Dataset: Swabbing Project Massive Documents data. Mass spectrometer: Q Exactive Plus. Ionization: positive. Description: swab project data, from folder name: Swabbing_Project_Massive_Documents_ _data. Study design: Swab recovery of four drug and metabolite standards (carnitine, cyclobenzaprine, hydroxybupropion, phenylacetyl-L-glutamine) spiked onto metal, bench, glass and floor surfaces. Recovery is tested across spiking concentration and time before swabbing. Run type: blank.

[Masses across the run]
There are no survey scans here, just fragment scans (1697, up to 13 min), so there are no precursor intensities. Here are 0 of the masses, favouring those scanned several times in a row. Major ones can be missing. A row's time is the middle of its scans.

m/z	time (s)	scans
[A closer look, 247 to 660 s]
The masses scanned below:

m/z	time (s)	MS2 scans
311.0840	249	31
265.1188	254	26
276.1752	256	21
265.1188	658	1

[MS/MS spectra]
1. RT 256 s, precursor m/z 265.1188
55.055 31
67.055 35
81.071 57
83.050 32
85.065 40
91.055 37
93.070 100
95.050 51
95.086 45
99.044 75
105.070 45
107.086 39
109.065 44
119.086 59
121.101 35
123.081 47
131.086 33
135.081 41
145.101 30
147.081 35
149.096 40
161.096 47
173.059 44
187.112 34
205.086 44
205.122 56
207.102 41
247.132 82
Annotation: [M+H]+ of C13H16N2O4, probably Phenylacetylglutamine, NC(=O)CCC(NC(=O)Cc1ccccc1)C(=O)O. Confidence 0.75. Class: Carboxylic acids and derivatives. A better scan would help confirm this.
Structure candidates for C13H16N2O4 [M+H]+, most likely first:
  Phenylacetylglutamine, NC(=O)CCC(NC(=O)Cc1ccccc1)C(=O)O (0.75)
  not listed (0.25)
Assigned peaks:
  m/z 55.055 C4H7+
  m/z 67.055 C5H7+ (loss of C8H10N2O4)
  m/z 81.071 C6H9+ (loss of C7H8N2O4)
  m/z 83.050 C5H7O+ (loss of C8H10N2O3)
  m/z 85.065 C5H9O+ (loss of C8H8N2O3)
  m/z 91.055 C7H7+ benzyl/tropylium
  m/z 93.070 C7H9+ from *Cc1ccccc1
  m/z 95.050 C6H7O+ (loss of C7H10N2O3)
  m/z 95.086 C7H11+ (loss of C6H6N2O4)
  m/z 99.044 C5H7O2+ (loss of C8H10N2O2)
  m/z 105.070 C8H9+ (loss of C5H8N2O4)
  m/z 107.086 C8H11+ (loss of C5H6N2O4)
  m/z 109.065 C7H9O+ (loss of C6H8N2O3)
  m/z 119.086 C9H11+ (loss of C4H6N2O4)
  m/z 121.101 C9H13+ (loss of C4H4N2O4)
  m/z 123.081 C8H11O+ (loss of C5H6N2O3)
  m/z 131.086 C10H11+ (loss of C3H6N2O4)
  m/z 135.081 C9H11O+ (loss of C4H6N2O3)
  m/z 145.101 C11H13+ (loss of C2H4N2O4)
  m/z 147.081 C10H11O+ (loss of C3H6N2O3)
  m/z 149.096 C10H13O+ (loss of C3H4N2O3)
  m/z 161.096 C11H13O+ (loss of C2H4N2O3)
  m/z 173.059 C11H9O2+ (loss of C2H8N2O2)
  m/z 205.086 C12H13O3+ (loss of CH4N2O)
  m/z 207.102 C12H15O3+ (loss of CH2N2O)

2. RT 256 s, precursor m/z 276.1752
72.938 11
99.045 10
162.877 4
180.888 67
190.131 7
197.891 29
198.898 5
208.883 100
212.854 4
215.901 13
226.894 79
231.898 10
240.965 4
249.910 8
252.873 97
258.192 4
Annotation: Best ion formula, uncertain: C20H22N+. Some main peaks are unassigned, so the spectrum may be mixed.

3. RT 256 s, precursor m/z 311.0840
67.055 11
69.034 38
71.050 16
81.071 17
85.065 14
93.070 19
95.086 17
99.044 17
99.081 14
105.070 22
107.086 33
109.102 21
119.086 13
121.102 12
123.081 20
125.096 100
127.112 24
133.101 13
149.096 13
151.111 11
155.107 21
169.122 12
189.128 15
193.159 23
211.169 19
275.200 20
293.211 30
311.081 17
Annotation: [M+H]+ of C12H14N4O4S; a weak lead is Sulfadimethoxine, COc1cc(NS(=O)(=O)c2ccc(N)cc2)nc(OC)n1 or something close to it. A better scan would help confirm this. Confidence 0.63.
Structure candidates for C12H14N4O4S [M+H]+, most likely first:
  Sulfadimethoxine, COc1cc(NS(=O)(=O)c2ccc(N)cc2)nc(OC)n1 (0.27)
  Sulfadoxine, COc1ncnc(NS(=O)(=O)c2ccc(N)cc2)c1OC (0.06)
  sulphamoprine, COc1cc(OC)nc(NS(=O)(=O)c2ccc(N)cc2)n1 (0.04)
  not listed (0.63)
Assigned peaks:
  m/z 67.055 C5H7+
  m/z 69.034 C4H5O+
  m/z 71.050 C4H7O+
  m/z 81.071 C6H9+
  m/z 85.065 C5H9O+
  m/z 93.070 C7H9+
  m/z 95.086 C7H11+
  m/z 99.044 C5H7O2+
  m/z 99.081 C6H11O+
  m/z 105.070 C8H9+
  m/z 107.086 C8H11+
  m/z 109.102 C8H13+
  m/z 119.086 C9H11+ (loss of C3H4N4O4S)
  m/z 121.102 C9H13+ (loss of C3H2N4O4S)
  m/z 123.081 C8H11O+ (loss of C4H4N4O3S)
  m/z 125.096 C8H13O+ (loss of C4H2N4O3S)
  m/z 133.101 C10H13+ (loss of C2H2N4O4S)
  m/z 149.096 C10H13O+ (loss of C2H2N4O3S)
  m/z 151.111 C10H15O+ (loss of C2N4O3S)
  m/z 155.107 C9H15O2+ (loss of C3N4O2S)
  m/z 311.081 precursor

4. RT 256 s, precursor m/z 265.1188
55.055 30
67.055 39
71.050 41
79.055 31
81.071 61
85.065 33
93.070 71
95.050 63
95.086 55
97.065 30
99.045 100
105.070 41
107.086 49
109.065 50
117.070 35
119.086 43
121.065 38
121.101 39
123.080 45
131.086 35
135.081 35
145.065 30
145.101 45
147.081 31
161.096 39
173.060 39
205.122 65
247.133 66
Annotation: [M+H]+ of C13H16N2O4, probably Phenylacetylglutamine, NC(=O)CCC(NC(=O)Cc1ccccc1)C(=O)O. Confidence 0.73. Class: Carboxylic acids and derivatives. A better scan would help confirm this.
Structure candidates for C13H16N2O4 [M+H]+, most likely first:
  Phenylacetylglutamine, NC(=O)CCC(NC(=O)Cc1ccccc1)C(=O)O (0.73)
  not listed (0.27)
Assigned peaks:
  m/z 55.055 C4H7+
  m/z 67.055 C5H7+ (loss of C8H10N2O4)
  m/z 71.050 C4H7O+ (loss of C9H10N2O3)
  m/z 79.055 C6H7+ from *c1ccccc1
  m/z 81.071 C6H9+ (loss of C7H8N2O4)
  m/z 85.065 C5H9O+ (loss of C8H8N2O3)
  m/z 93.070 C7H9+ from *Cc1ccccc1
  m/z 95.050 C6H7O+ (loss of C7H10N2O3)
  m/z 95.086 C7H11+ (loss of C6H6N2O4)
  m/z 97.065 C6H9O+ (loss of C7H8N2O3)
  m/z 99.045 C5H7O2+ (loss of C8H10N2O2)
  m/z 105.070 C8H9+ (loss of C5H8N2O4)
  m/z 107.086 C8H11+ (loss of C5H6N2O4)
  m/z 109.065 C7H9O+ (loss of C6H8N2O3)
  m/z 117.070 C9H9+ (loss of C4H8N2O4)
  m/z 119.086 C9H11+ (loss of C4H6N2O4)
  m/z 121.065 C8H9O+ from *C(=O)Cc1ccccc1
  m/z 121.101 C9H13+ (loss of C4H4N2O4)
  m/z 123.080 C8H11O+ (loss of C5H6N2O3)
  m/z 131.086 C10H11+ (loss of C3H6N2O4)
  m/z 135.081 C9H11O+ (loss of C4H6N2O3)
  m/z 145.065 C10H9O+ (loss of C3H8N2O3)
  m/z 145.101 C11H13+ (loss of C2H4N2O4)
  m/z 147.081 C10H11O+ (loss of C3H6N2O3)
  m/z 161.096 C11H13O+ (loss of C2H4N2O3)
  m/z 173.060 C11H9O2+ (loss of C2H8N2O2)

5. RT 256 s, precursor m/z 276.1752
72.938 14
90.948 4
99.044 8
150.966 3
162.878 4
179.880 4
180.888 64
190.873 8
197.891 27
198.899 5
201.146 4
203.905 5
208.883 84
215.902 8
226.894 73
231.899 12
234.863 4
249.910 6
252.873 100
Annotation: Best ion formula, uncertain: C20H22N+. Some main peaks are unassigned, so the spectrum may be mixed.

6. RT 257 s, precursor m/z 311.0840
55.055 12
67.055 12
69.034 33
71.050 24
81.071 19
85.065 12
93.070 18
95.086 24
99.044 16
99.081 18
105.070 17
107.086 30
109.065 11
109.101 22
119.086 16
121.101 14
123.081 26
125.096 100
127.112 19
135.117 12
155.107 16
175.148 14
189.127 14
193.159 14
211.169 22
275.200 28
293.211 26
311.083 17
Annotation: [M+H]+ of C12H14N4O4S; a weak lead is Sulfadimethoxine, COc1cc(NS(=O)(=O)c2ccc(N)cc2)nc(OC)n1 or something close to it. A better scan would help confirm this. Confidence 0.67.
Structure candidates for C12H14N4O4S [M+H]+, most likely first:
  Sulfadimethoxine, COc1cc(NS(=O)(=O)c2ccc(N)cc2)nc(OC)n1 (0.27)
  Sulfadoxine, COc1ncnc(NS(=O)(=O)c2ccc(N)cc2)c1OC (0.06)
  sulphamoprine, COc1cc(OC)nc(NS(=O)(=O)c2ccc(N)cc2)n1 (0.04)
  not listed (0.63)
Assigned peaks:
  m/z 55.055 C4H7+
  m/z 67.055 C5H7+
  m/z 69.034 C4H5O+
  m/z 71.050 C4H7O+
  m/z 81.071 C6H9+
  m/z 85.065 C5H9O+
  m/z 93.070 C7H9+
  m/z 95.086 C7H11+
  m/z 99.044 C5H7O2+
  m/z 99.081 C6H11O+
  m/z 105.070 C8H9+
  m/z 107.086 C8H11+
  m/z 109.065 C7H9O+
  m/z 109.101 C8H13+
  m/z 119.086 C9H11+ (loss of C3H4N4O4S)
  m/z 121.101 C9H13+ (loss of C3H2N4O4S)
  m/z 123.081 C8H11O+ (loss of C4H4N4O3S)
  m/z 125.096 C8H13O+ (loss of C4H2N4O3S)
  m/z 135.117 C10H15+ (loss of C2N4O4S)
  m/z 155.107 C9H15O2+ (loss of C3N4O2S)
  m/z 189.127 C11H15N3+•
  m/z 311.083 precursor

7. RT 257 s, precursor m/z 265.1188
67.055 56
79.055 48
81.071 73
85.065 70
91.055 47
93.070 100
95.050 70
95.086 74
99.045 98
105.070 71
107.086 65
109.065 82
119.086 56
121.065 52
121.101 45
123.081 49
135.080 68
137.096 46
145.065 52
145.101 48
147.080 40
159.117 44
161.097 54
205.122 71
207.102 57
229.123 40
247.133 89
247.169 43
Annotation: [M+H]+ of C13H16N2O4, probably Phenylacetylglutamine, NC(=O)CCC(NC(=O)Cc1ccccc1)C(=O)O. Confidence 0.75. Class: Carboxylic acids and derivatives. A better scan would help confirm this.
Structure candidates for C13H16N2O4 [M+H]+, most likely first:
  Phenylacetylglutamine, NC(=O)CCC(NC(=O)Cc1ccccc1)C(=O)O (0.75)
  not listed (0.25)
Assigned peaks:
  m/z 67.055 C5H7+ (loss of C8H10N2O4)
  m/z 79.055 C6H7+ from *c1ccccc1
  m/z 81.071 C6H9+ (loss of C7H8N2O4)
  m/z 85.065 C5H9O+ (loss of C8H8N2O3)
  m/z 91.055 C7H7+ benzyl/tropylium
  m/z 93.070 C7H9+ from *Cc1ccccc1
  m/z 95.050 C6H7O+ (loss of C7H10N2O3)
  m/z 95.086 C7H11+ (loss of C6H6N2O4)
  m/z 99.045 C5H7O2+ (loss of C8H10N2O2)
  m/z 105.070 C8H9+ (loss of C5H8N2O4)
  m/z 107.086 C8H11+ (loss of C5H6N2O4)
  m/z 109.065 C7H9O+ (loss of C6H8N2O3)
  m/z 119.086 C9H11+ (loss of C4H6N2O4)
  m/z 121.065 C8H9O+ from *C(=O)Cc1ccccc1
  m/z 121.101 C9H13+ (loss of C4H4N2O4)
  m/z 123.081 C8H11O+ (loss of C5H6N2O3)
  m/z 135.080 C9H11O+ (loss of C4H6N2O3)
  m/z 137.096 C9H13O+ (loss of C4H4N2O3)
  m/z 145.065 C10H9O+ (loss of C3H8N2O3)
  m/z 145.101 C11H13+ (loss of C2H4N2O4)
  m/z 147.080 C10H11O+ (loss of C3H6N2O3)
  m/z 159.117 C12H15+ (loss of CH2N2O4)
  m/z 161.097 C11H13O+ (loss of C2H4N2O3)
  m/z 207.102 C12H15O3+ (loss of CH2N2O)

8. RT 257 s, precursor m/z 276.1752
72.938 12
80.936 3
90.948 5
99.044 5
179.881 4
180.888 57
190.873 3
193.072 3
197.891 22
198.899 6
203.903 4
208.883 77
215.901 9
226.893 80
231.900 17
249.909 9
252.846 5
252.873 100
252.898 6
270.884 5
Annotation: Best ion formula, uncertain: C20H22N+. Some main peaks are unassigned, so the spectrum may be mixed.

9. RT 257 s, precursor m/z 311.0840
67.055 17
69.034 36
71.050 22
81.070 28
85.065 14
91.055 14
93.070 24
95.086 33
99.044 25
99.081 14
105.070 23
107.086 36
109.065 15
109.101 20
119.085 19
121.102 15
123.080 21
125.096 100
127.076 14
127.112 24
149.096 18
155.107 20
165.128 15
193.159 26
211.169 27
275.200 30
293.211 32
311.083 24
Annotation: [M+H]+ of C12H14N4O4S; a weak lead is Sulfadimethoxine, COc1cc(NS(=O)(=O)c2ccc(N)cc2)nc(OC)n1 or something close to it. A better scan would help confirm this. Confidence 0.68.
Structure candidates for C12H14N4O4S [M+H]+, most likely first:
  Sulfadimethoxine, COc1cc(NS(=O)(=O)c2ccc(N)cc2)nc(OC)n1 (0.31)
  Sulfadoxine, COc1ncnc(NS(=O)(=O)c2ccc(N)cc2)c1OC (0.06)
  sulphamoprine, COc1cc(OC)nc(NS(=O)(=O)c2ccc(N)cc2)n1 (0.05)
  not listed (0.58)
Assigned peaks:
  m/z 67.055 C5H7+
  m/z 69.034 C4H5O+
  m/z 71.050 C4H7O+
  m/z 81.070 C6H9+
  m/z 85.065 C5H9O+
  m/z 91.055 C7H7+
  m/z 93.070 C7H9+
  m/z 95.086 C7H11+
  m/z 99.044 C5H7O2+
  m/z 99.081 C6H11O+
  m/z 105.070 C8H9+
  m/z 107.086 C8H11+
  m/z 109.065 C7H9O+
  m/z 109.101 C8H13+
  m/z 119.085 C9H11+ (loss of C3H4N4O4S)
  m/z 121.102 C9H13+ (loss of C3H2N4O4S)
  m/z 123.080 C8H11O+ (loss of C4H4N4O3S)
  m/z 125.096 C8H13O+ (loss of C4H2N4O3S)
  m/z 127.076 C7H11O2+ (loss of C5H4N4O2S)
  m/z 149.096 C10H13O+ (loss of C2H2N4O3S)
  m/z 155.107 C9H15O2+ (loss of C3N4O2S)
  m/z 311.083 precursor

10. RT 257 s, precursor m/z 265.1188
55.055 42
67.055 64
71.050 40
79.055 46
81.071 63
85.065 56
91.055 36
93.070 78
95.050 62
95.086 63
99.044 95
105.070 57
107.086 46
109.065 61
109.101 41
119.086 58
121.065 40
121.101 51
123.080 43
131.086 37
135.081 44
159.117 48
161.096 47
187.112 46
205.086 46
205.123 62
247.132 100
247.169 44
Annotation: Ion formula C13H17N2O4+; adduct and structure open. Confidence 0.98. Class: Carboxylic acids and derivatives. A better scan would help confirm this.
Assigned peaks:
  m/z 55.055 C4H7+
  m/z 67.055 C5H7+ (loss of C8H10N2O4)
  m/z 71.050 C4H7O+ (loss of C9H10N2O3)
  m/z 79.055 C6H7+ (loss of C7H10N2O4)
  m/z 81.071 C6H9+ (loss of C7H8N2O4)
  m/z 85.065 C5H9O+ (loss of C8H8N2O3)
  m/z 91.055 C7H7+ (loss of C6H10N2O4)
  m/z 93.070 C7H9+ (loss of C6H8N2O4)
  m/z 95.050 C6H7O+ (loss of C7H10N2O3)
  m/z 95.086 C7H11+ (loss of C6H6N2O4)
  m/z 99.044 C5H7O2+ (loss of C8H10N2O2)
  m/z 105.070 C8H9+ (loss of C5H8N2O4)
  m/z 107.086 C8H11+ (loss of C5H6N2O4)
  m/z 109.065 C7H9O+ (loss of C6H8N2O3)
  m/z 109.101 C8H13+ (loss of C5H4N2O4)
  m/z 119.086 C9H11+ (loss of C4H6N2O4)
  m/z 121.065 C8H9O+ (loss of C5H8N2O3)
  m/z 121.101 C9H13+ (loss of C4H4N2O4)
  m/z 123.080 C8H11O+ (loss of C5H6N2O3)
  m/z 131.086 C10H11+ (loss of C3H6N2O4)
  m/z 135.081 C9H11O+ (loss of C4H6N2O3)
  m/z 159.117 C12H15+ (loss of CH2N2O4)
  m/z 161.096 C11H13O+ (loss of C2H4N2O3)
  m/z 205.086 C12H13O3+ (loss of CH4N2O)

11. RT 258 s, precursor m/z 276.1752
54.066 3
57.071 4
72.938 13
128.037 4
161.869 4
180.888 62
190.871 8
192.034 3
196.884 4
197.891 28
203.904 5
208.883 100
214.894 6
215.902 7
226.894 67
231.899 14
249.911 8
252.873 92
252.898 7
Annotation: Best ion formula, uncertain: C20H22N+. Some main peaks are unassigned, so the spectrum may be mixed.

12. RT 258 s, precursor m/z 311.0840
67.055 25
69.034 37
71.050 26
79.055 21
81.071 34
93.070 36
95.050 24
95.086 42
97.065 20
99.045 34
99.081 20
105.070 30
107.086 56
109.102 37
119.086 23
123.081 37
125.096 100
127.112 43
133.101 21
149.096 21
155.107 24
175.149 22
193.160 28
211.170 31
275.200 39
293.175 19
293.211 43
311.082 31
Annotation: [M+H]+ of C12H14N4O4S; a weak lead is Sulfadimethoxine, COc1cc(NS(=O)(=O)c2ccc(N)cc2)nc(OC)n1 or something close to it. A better scan would help confirm this. Confidence 0.69.
Structure candidates for C12H14N4O4S [M+H]+, most likely first:
  Sulfadimethoxine, COc1cc(NS(=O)(=O)c2ccc(N)cc2)nc(OC)n1 (0.31)
  Sulfadoxine, COc1ncnc(NS(=O)(=O)c2ccc(N)cc2)c1OC (0.06)
  sulphamoprine, COc1cc(OC)nc(NS(=O)(=O)c2ccc(N)cc2)n1 (0.05)
  not listed (0.58)
Assigned peaks:
  m/z 67.055 C5H7+
  m/z 69.034 C4H5O+
  m/z 71.050 C4H7O+
  m/z 79.055 C6H7+
  m/z 81.071 C6H9+
  m/z 93.070 C7H9+
  m/z 95.050 C6H7O+
  m/z 95.086 C7H11+
  m/z 97.065 C6H9O+
  m/z 99.045 C5H7O2+
  m/z 99.081 C6H11O+
  m/z 105.070 C8H9+
  m/z 107.086 C8H11+
  m/z 109.102 C8H13+
  m/z 119.086 C9H11+ (loss of C3H4N4O4S)
  m/z 123.081 C8H11O+ (loss of C4H4N4O3S)
  m/z 125.096 C8H13O+ (loss of C4H2N4O3S)
  m/z 133.101 C10H13+ (loss of C2H2N4O4S)
  m/z 149.096 C10H13O+ (loss of C2H2N4O3S)
  m/z 155.107 C9H15O2+ (loss of C3N4O2S)
  m/z 311.082 precursor

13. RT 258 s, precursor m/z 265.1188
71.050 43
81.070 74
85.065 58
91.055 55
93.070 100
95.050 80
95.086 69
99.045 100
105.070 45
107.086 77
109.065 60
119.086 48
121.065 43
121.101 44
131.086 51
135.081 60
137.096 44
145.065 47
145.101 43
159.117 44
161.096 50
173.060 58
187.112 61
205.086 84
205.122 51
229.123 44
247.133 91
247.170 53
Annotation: [M+H]+ of C13H16N2O4, probably Phenylacetylglutamine, NC(=O)CCC(NC(=O)Cc1ccccc1)C(=O)O. Confidence 0.73. Class: Carboxylic acids and derivatives. A better scan would help confirm this.
Structure candidates for C13H16N2O4 [M+H]+, most likely first:
  Phenylacetylglutamine, NC(=O)CCC(NC(=O)Cc1ccccc1)C(=O)O (0.73)
  NC(=O)CCC(NC(=O)C=CC1C=CC=C1)C(=O)O (in silico) (0.03)
  not listed (0.24)
Assigned peaks:
  m/z 71.050 C4H7O+ (loss of C9H10N2O3)
  m/z 81.070 C6H9+ (loss of C7H8N2O4)
  m/z 85.065 C5H9O+ (loss of C8H8N2O3)
  m/z 91.055 C7H7+ benzyl/tropylium
  m/z 93.070 C7H9+ from *Cc1ccccc1
  m/z 95.050 C6H7O+ (loss of C7H10N2O3)
  m/z 95.086 C7H11+ (loss of C6H6N2O4)
  m/z 99.045 C5H7O2+ (loss of C8H10N2O2)
  m/z 105.070 C8H9+ (loss of C5H8N2O4)
  m/z 107.086 C8H11+ (loss of C5H6N2O4)
  m/z 109.065 C7H9O+ (loss of C6H8N2O3)
  m/z 119.086 C9H11+ (loss of C4H6N2O4)
  m/z 121.065 C8H9O+ from *C(=O)Cc1ccccc1
  m/z 121.101 C9H13+ (loss of C4H4N2O4)
  m/z 131.086 C10H11+ (loss of C3H6N2O4)
  m/z 135.081 C9H11O+ (loss of C4H6N2O3)
  m/z 137.096 C9H13O+ (loss of C4H4N2O3)
  m/z 145.065 C10H9O+ (loss of C3H8N2O3)
  m/z 145.101 C11H13+ (loss of C2H4N2O4)
  m/z 159.117 C12H15+ (loss of CH2N2O4)
  m/z 161.096 C11H13O+ (loss of C2H4N2O3)
  m/z 173.060 C11H9O2+ (loss of C2H8N2O2)
  m/z 205.086 C12H13O3+ (loss of CH4N2O)

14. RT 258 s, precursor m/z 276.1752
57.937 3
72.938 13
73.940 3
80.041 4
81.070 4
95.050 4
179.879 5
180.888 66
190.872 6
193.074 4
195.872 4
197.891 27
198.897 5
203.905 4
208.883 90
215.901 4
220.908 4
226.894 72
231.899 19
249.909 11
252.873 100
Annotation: Best ion formula, uncertain: C20H22N+. Some main peaks are unassigned, so the spectrum may be mixed.

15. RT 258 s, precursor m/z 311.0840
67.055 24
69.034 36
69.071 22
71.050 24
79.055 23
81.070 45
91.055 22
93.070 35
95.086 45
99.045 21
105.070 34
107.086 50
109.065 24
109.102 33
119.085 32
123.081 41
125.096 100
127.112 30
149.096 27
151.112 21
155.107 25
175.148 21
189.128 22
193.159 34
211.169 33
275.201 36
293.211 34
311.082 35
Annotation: [M+H]+ of C12H14N4O4S; a weak lead is Sulfadimethoxine, COc1cc(NS(=O)(=O)c2ccc(N)cc2)nc(OC)n1 or something close to it. A better scan would help confirm this. Confidence 0.66.
Structure candidates for C12H14N4O4S [M+H]+, most likely first:
  Sulfadimethoxine, COc1cc(NS(=O)(=O)c2ccc(N)cc2)nc(OC)n1 (0.27)
  Sulfadoxine, COc1ncnc(NS(=O)(=O)c2ccc(N)cc2)c1OC (0.06)
  sulphamoprine, COc1cc(OC)nc(NS(=O)(=O)c2ccc(N)cc2)n1 (0.04)
  not listed (0.63)
Assigned peaks:
  m/z 67.055 C5H7+
  m/z 69.034 C4H5O+
  m/z 69.071 C5H9+
  m/z 71.050 C4H7O+
  m/z 79.055 C6H7+
  m/z 81.070 C6H9+
  m/z 91.055 C7H7+
  m/z 93.070 C7H9+
  m/z 95.086 C7H11+
  m/z 99.045 C5H7O2+
  m/z 105.070 C8H9+
  m/z 107.086 C8H11+
  m/z 109.065 C7H9O+
  m/z 109.102 C8H13+
  m/z 119.085 C9H11+ (loss of C3H4N4O4S)
  m/z 123.081 C8H11O+ (loss of C4H4N4O3S)
  m/z 125.096 C8H13O+ (loss of C4H2N4O3S)
  m/z 149.096 C10H13O+ (loss of C2H2N4O3S)
  m/z 151.112 C10H15O+ (loss of C2N4O3S)
  m/z 155.107 C9H15O2+ (loss of C3N4O2S)
  m/z 311.082 precursor

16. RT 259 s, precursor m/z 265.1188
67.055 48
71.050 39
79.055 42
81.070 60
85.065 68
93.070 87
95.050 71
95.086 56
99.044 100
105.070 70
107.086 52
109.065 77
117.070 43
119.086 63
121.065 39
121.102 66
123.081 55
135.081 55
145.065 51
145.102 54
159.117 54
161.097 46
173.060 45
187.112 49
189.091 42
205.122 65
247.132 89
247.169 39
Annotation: [M+H]+ of C13H16N2O4, probably Phenylacetylglutamine, NC(=O)CCC(NC(=O)Cc1ccccc1)C(=O)O. Confidence 0.73. Class: Carboxylic acids and derivatives. A better scan would help confirm this.
Structure candidates for C13H16N2O4 [M+H]+, most likely first:
  Phenylacetylglutamine, NC(=O)CCC(NC(=O)Cc1ccccc1)C(=O)O (0.73)
  not listed (0.27)
Assigned peaks:
  m/z 67.055 C5H7+ (loss of C8H10N2O4)
  m/z 71.050 C4H7O+ (loss of C9H10N2O3)
  m/z 79.055 C6H7+ from *c1ccccc1
  m/z 81.070 C6H9+ (loss of C7H8N2O4)
  m/z 85.065 C5H9O+ (loss of C8H8N2O3)
  m/z 93.070 C7H9+ from *Cc1ccccc1
  m/z 95.050 C6H7O+ (loss of C7H10N2O3)
  m/z 95.086 C7H11+ (loss of C6H6N2O4)
  m/z 99.044 C5H7O2+ (loss of C8H10N2O2)
  m/z 105.070 C8H9+ (loss of C5H8N2O4)
  m/z 107.086 C8H11+ (loss of C5H6N2O4)
  m/z 109.065 C7H9O+ (loss of C6H8N2O3)
  m/z 117.070 C9H9+ (loss of C4H8N2O4)
  m/z 119.086 C9H11+ (loss of C4H6N2O4)
  m/z 121.065 C8H9O+ from *C(=O)Cc1ccccc1
  m/z 121.102 C9H13+ (loss of C4H4N2O4)
  m/z 123.081 C8H11O+ (loss of C5H6N2O3)
  m/z 135.081 C9H11O+ (loss of C4H6N2O3)
  m/z 145.065 C10H9O+ (loss of C3H8N2O3)
  m/z 145.102 C11H13+ (loss of C2H4N2O4)
  m/z 159.117 C12H15+ (loss of CH2N2O4)
  m/z 161.097 C11H13O+ (loss of C2H4N2O3)
  m/z 173.060 C11H9O2+ (loss of C2H8N2O2)
  m/z 189.091 C12H13O2+ (loss of CH4N2O2)

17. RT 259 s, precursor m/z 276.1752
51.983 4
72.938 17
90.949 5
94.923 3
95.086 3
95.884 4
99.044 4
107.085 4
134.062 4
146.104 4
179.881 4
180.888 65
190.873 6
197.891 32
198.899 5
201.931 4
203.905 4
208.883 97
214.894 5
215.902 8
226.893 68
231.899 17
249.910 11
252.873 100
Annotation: Best ion formula, uncertain: C20H22N+. Some main peaks are unassigned, so the spectrum may be mixed.

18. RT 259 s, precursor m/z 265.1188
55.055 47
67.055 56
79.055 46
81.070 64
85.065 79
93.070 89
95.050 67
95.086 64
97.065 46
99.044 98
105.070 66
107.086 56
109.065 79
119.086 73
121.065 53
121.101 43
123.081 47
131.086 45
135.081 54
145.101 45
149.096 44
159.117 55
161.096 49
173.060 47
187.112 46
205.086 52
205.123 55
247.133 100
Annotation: Ion formula C13H17N2O4+; adduct and structure open. Confidence 0.98. Class: Carboxylic acids and derivatives. A better scan would help confirm this.
Assigned peaks:
  m/z 55.055 C4H7+
  m/z 67.055 C5H7+ (loss of C8H10N2O4)
  m/z 79.055 C6H7+ (loss of C7H10N2O4)
  m/z 81.070 C6H9+ (loss of C7H8N2O4)
  m/z 85.065 C5H9O+ (loss of C8H8N2O3)
  m/z 93.070 C7H9+ (loss of C6H8N2O4)
  m/z 95.050 C6H7O+ (loss of C7H10N2O3)
  m/z 95.086 C7H11+ (loss of C6H6N2O4)
  m/z 97.065 C6H9O+ (loss of C7H8N2O3)
  m/z 99.044 C5H7O2+ (loss of C8H10N2O2)
  m/z 105.070 C8H9+ (loss of C5H8N2O4)
  m/z 107.086 C8H11+ (loss of C5H6N2O4)
  m/z 109.065 C7H9O+ (loss of C6H8N2O3)
  m/z 119.086 C9H11+ (loss of C4H6N2O4)
  m/z 121.065 C8H9O+ (loss of C5H8N2O3)
  m/z 121.101 C9H13+ (loss of C4H4N2O4)
  m/z 123.081 C8H11O+ (loss of C5H6N2O3)
  m/z 131.086 C10H11+ (loss of C3H6N2O4)
  m/z 135.081 C9H11O+ (loss of C4H6N2O3)
  m/z 145.101 C11H13+ (loss of C2H4N2O4)
  m/z 149.096 C10H13O+ (loss of C3H4N2O3)
  m/z 159.117 C12H15+ (loss of CH2N2O4)
  m/z 161.096 C11H13O+ (loss of C2H4N2O3)
  m/z 173.060 C11H9O2+ (loss of C2H8N2O2)
  m/z 205.086 C12H13O3+ (loss of CH4N2O)

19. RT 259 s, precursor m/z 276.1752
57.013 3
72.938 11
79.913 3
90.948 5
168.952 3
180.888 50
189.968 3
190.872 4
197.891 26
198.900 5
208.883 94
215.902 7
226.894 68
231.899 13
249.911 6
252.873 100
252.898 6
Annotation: Best ion formula, uncertain: C20H22N+. Some main peaks are unassigned, so the spectrum may be mixed.

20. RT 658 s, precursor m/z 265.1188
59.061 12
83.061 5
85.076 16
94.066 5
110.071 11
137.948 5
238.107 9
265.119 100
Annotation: Best ion formula, uncertain: C13H17N2O4+. Confidence 0.79.
Structure candidates for C13H16N2O4 [M+H]+, most likely first:
  2-hydroxy-5-(2-piperazin-2-ylacetyl)benzoic acid, O=C(CC1CNCCN1)c1ccc(O)c(C(=O)O)c1 (0.14)
  4-(piperazin-2-ylmethyl)benzene-1,3-dicarboxylic acid, O=C(O)c1ccc(CC2CNCCN2)c(C(=O)O)c1 (0.03)
  not listed (0.83)
Assigned peaks:
  m/z 59.061 C2H7N2+
  m/z 83.061 C4H7N2+ (loss of C9H10O4)
  m/z 85.076 C4H9N2+ (loss of C9H8O4)
  m/z 94.066 C6H8N+ (loss of C7H9NO4)
  m/z 238.107 C12H16NO4+ (loss of HCN)
  m/z 265.119 precursor

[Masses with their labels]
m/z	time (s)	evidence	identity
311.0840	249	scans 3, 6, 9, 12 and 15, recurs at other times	tentatively Sulfadimethoxine or an isomer, C12H14N4O4S [M+H]+, often an added standard (perhaps background, or a peak's tail)
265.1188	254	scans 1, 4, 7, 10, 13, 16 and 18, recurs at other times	likely Phenylacetylglutamine, C13H16N2O4 [M+H]+ (perhaps background, or a peak's tail)
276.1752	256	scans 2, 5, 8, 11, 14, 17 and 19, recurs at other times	tentatively C20H22N+ (the spectrum may be mixed) (perhaps background, or a peak's tail)
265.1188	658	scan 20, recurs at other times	tentatively C13H17N2O4+ (perhaps background, or a peak's tail)